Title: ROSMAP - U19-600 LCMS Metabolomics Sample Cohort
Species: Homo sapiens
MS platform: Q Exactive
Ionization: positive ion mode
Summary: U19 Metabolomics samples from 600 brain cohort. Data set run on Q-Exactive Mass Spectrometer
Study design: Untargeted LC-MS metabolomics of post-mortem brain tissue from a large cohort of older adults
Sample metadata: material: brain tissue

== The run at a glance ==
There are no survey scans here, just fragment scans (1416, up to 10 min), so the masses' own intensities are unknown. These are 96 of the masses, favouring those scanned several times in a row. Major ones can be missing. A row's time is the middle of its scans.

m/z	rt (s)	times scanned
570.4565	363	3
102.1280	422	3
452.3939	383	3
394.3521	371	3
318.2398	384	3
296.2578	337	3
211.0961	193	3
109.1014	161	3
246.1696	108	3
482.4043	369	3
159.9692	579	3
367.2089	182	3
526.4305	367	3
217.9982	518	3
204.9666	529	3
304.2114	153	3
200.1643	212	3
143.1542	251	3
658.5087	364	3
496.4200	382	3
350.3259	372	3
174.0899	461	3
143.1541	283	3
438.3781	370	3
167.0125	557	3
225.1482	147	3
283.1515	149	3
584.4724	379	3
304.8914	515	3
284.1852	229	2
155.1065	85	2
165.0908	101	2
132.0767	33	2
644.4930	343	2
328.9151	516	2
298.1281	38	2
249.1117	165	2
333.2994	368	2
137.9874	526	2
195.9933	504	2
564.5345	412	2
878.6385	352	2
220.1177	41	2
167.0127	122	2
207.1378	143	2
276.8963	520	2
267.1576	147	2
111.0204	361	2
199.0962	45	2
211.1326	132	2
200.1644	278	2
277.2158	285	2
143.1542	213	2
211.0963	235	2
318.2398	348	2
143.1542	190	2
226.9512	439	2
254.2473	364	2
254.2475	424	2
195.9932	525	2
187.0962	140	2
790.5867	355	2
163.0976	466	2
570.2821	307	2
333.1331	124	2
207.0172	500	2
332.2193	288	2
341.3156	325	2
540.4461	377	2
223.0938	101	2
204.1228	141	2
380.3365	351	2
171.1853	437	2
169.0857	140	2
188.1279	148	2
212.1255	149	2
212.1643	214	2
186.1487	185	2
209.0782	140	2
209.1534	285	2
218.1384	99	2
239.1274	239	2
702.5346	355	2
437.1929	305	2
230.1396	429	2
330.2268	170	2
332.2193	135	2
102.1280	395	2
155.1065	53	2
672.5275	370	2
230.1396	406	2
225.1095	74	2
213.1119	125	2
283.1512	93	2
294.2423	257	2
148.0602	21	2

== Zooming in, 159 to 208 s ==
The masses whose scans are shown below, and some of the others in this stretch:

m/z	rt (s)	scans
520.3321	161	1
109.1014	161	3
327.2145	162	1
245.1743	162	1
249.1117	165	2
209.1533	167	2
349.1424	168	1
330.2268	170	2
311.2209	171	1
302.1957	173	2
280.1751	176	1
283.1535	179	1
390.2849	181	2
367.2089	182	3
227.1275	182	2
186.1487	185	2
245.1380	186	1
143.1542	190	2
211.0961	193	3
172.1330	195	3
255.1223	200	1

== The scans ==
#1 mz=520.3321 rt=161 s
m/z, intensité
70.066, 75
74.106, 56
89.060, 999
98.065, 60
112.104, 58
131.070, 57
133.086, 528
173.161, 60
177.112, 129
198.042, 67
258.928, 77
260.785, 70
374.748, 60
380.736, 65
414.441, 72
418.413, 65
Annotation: Likely undecaethylene glycol, OCCOCCOCCOCCOCCOCCOCCOCCOCCOCCOCCO (C22H46O12, [M+NH4]+). This scan alone may not settle the call.
Annotated peaks: m/z 89.060 C4H9O2+ (*CCOCCO) | m/z 131.070 C6H11O3+ | m/z 133.086 C6H13O3+ (*CCOCCOCCO) | m/z 177.112 C8H17O4+ (*CCOCCOCCOCCO)
Possible structures for C22H46O12 [M+NH4]+ (probability): undecaethylene glycol, OCCOCCOCCOCCOCCOCCOCCOCCOCCOCCOCCO (74%) | not listed (26%)

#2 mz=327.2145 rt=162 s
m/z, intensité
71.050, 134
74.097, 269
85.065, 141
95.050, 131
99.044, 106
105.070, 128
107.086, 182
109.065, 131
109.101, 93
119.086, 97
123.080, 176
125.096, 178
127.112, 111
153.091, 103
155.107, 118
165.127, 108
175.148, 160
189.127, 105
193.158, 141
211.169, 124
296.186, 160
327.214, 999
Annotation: Small ions: 165.127 C11H17O+, 127.112 C8H15O+, 125.096 C8H13O+, 123.080 C8H11O+, 119.086 C9H11+, 109.101 C8H13+, 109.065 C7H9O+, 107.086 C8H11+, 105.070 C8H9+, 99.044 C5H7O2+, 95.050 C6H7O+, 85.065 C5H9O+.

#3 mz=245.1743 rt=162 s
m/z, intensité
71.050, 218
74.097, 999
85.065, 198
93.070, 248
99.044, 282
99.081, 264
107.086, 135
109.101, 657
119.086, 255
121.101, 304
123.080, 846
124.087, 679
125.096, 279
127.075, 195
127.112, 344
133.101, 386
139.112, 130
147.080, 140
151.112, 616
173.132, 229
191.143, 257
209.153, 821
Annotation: Likely formula C13H24O4 ([M+H]+, ion C13H25O4+).
Annotated peaks: m/z 71.050 C4H7O+ | m/z 85.065 C5H9O+ | m/z 93.070 C7H9+ | m/z 99.044 C5H7O2+ | m/z 99.081 C6H11O+ | m/z 107.086 C8H11+ | m/z 109.101 C8H13+ | m/z 119.086 C9H11+ | m/z 121.101 C9H13+ | m/z 123.080 C8H11O+ | m/z 125.096 C8H13O+ | m/z 127.075 C7H11O2+ | m/z 127.112 C8H15O+ | m/z 133.101 C10H13+ | m/z 139.112 C9H15O+ | m/z 147.080 C10H11O+ | m/z 151.112 C10H15O+ | m/z 173.132 C13H17+ | m/z 191.143 C13H19O+ loss of 3 H2O | m/z 209.153 C13H21O2+ loss of 2 H2O

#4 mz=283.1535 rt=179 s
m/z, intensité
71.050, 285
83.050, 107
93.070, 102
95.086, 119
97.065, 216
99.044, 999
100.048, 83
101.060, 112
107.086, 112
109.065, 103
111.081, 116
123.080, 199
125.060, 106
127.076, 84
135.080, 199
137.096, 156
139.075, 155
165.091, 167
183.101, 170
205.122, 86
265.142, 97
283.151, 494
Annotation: Composition C15H23O5+; not identified further.
Annotated peaks: m/z 71.050 C4H7O+ | m/z 83.050 C5H7O+ | m/z 93.070 C7H9+ | m/z 95.086 C7H11+ | m/z 97.065 C6H9O+ | m/z 99.044 C5H7O2+ | m/z 101.060 C5H9O2+ | m/z 107.086 C8H11+ | m/z 109.065 C7H9O+ | m/z 111.081 C7H11O+ | m/z 123.080 C8H11O+ | m/z 125.060 C7H9O2+ | m/z 127.076 C7H11O2+ | m/z 135.080 C9H11O+ | m/z 137.096 C9H13O+ | m/z 139.075 C8H11O2+ | m/z 165.091 C10H13O2+ | m/z 183.101 C10H15O3+ | m/z 205.122 C13H17O2+ loss of C2H6O3 | m/z 283.151 C15H23O5+ (precursor)
Possible structures for C15H22O5 [M+H]+ (probability): 2,5,8,11,14-Pentadecanepentone, CC(=O)CCC(=O)CCC(=O)CCC(=O)CCC(C)=O (13%) | 4,4-bis(2-oxopropyl)nonane-2,5,8-trione, CC(=O)CCC(=O)C(CC(C)=O)(CC(C)=O)CC(C)=O (7%) | not listed (80%)

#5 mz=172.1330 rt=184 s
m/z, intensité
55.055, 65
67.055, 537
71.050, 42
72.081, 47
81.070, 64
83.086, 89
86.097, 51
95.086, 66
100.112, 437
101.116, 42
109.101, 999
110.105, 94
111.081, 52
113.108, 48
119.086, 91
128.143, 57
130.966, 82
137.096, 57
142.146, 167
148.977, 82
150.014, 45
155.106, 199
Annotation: Composition C9H18NO2+; not identified further.
Annotated peaks: m/z 55.055 C4H7+ | m/z 67.055 C5H7+ | m/z 71.050 C4H7O+ | m/z 81.070 C6H9+ loss of C3H9NO2 | m/z 83.086 C6H11+ loss of C3H7NO2 | m/z 95.086 C7H11+ loss of C2H7NO2 | m/z 109.101 C8H13+ loss of CH5NO2 | m/z 111.081 C7H11O+ loss of C2H7NO | m/z 119.086 C9H11+ loss of 2 H2O + NH3 | m/z 137.096 C9H13O+ loss of H2O + NH3 | m/z 155.106 C9H15O2+ loss of NH3

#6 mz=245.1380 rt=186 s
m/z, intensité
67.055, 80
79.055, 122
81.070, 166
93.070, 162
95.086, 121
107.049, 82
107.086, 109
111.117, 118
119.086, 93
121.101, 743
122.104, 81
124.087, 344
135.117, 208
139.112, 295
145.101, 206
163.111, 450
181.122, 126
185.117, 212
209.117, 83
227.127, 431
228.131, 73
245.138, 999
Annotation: Composition C12H21O5+; not identified further.
Annotated peaks: m/z 67.055 C5H7+ | m/z 79.055 C6H7+ | m/z 81.070 C6H9+ | m/z 93.070 C7H9+ | m/z 95.086 C7H11+ | m/z 107.049 C7H7O+ | m/z 107.086 C8H11+ | m/z 111.117 C8H15+ | m/z 119.086 C9H11+ | m/z 121.101 C9H13+ | m/z 135.117 C10H15+ | m/z 139.112 C9H15O+ | m/z 145.101 C11H13+ | m/z 163.111 C11H15O+ | m/z 181.122 C11H17O2+ loss of CH2O2 + H2O | m/z 185.117 C10H17O3+ loss of C2H4O2 | m/z 209.117 C12H17O3+ loss of 2 H2O | m/z 227.127 C12H19O4+ loss of H2O | m/z 245.138 C12H21O5+ (precursor)

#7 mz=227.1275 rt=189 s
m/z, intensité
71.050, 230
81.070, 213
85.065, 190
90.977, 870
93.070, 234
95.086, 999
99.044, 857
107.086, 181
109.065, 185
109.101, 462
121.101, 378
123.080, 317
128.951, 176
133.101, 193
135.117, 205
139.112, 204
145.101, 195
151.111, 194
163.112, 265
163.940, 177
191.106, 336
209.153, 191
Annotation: Likely formula C12H18O4 ([M+H]+, ion C12H19O4+).
Annotated peaks: m/z 71.050 C4H7O+ | m/z 81.070 C6H9+ | m/z 85.065 C5H9O+ | m/z 93.070 C7H9+ | m/z 95.086 C7H11+ | m/z 99.044 C5H7O2+ | m/z 107.086 C8H11+ | m/z 109.065 C7H9O+ | m/z 109.101 C8H13+ | m/z 121.101 C9H13+ | m/z 123.080 C8H11O+ | m/z 133.101 C10H13+ loss of C2H6O4 | m/z 135.117 C10H15+ loss of C2H4O4 | m/z 139.112 C9H15O+ loss of C3H4O3 | m/z 145.101 C11H13+ | m/z 151.111 C10H15O+ loss of C2H4O3 | m/z 163.112 C11H15O+ loss of CH2O2 + H2O | m/z 191.106 C12H15O2+ loss of 2 H2O

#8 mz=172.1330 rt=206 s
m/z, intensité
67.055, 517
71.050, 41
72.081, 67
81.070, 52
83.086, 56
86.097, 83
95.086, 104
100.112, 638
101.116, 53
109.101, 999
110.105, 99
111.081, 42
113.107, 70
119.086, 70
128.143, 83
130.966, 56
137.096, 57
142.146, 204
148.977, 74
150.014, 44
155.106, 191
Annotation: Composition C9H18NO2+; not identified further.
Annotated peaks: m/z 67.055 C5H7+ | m/z 71.050 C4H7O+ | m/z 81.070 C6H9+ loss of C3H9NO2 | m/z 83.086 C6H11+ loss of C3H7NO2 | m/z 95.086 C7H11+ loss of C2H7NO2 | m/z 109.101 C8H13+ loss of CH5NO2 | m/z 111.081 C7H11O+ loss of C2H7NO | m/z 119.086 C9H11+ loss of 2 H2O + NH3 | m/z 137.096 C9H13O+ loss of H2O + NH3 | m/z 155.106 C9H15O2+ loss of NH3

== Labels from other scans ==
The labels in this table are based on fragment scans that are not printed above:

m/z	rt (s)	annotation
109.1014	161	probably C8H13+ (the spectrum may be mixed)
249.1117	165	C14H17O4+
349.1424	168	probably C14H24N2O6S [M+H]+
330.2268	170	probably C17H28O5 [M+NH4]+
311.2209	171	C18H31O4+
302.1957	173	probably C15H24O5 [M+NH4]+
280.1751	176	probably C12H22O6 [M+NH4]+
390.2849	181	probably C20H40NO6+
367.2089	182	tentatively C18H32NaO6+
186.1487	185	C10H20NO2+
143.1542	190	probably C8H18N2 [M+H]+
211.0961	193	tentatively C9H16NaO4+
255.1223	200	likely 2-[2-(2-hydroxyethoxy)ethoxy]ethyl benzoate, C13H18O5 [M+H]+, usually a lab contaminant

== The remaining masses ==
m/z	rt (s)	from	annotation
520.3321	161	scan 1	likely undecaethylene glycol, C22H46O12 [M+NH4]+, usually a lab contaminant
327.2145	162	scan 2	unassigned
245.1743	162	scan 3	probably C13H24O4 [M+H]+
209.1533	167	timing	probably [M+H-2H2O]+ of the molecule that gives 245.1743 (C13H24O4)
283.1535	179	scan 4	C15H23O5+
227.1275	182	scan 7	probably C12H18O4 [M+H]+
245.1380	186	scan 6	C12H21O5+
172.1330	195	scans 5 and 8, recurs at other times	C9H18NO2+ (perhaps background, or a peak's tail)

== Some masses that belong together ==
- At 162 s, 2 masses probably come from one molecule, C13H24O4: 245.1743 [M+H]+ and 209.1533 [M+H-2H2O]+.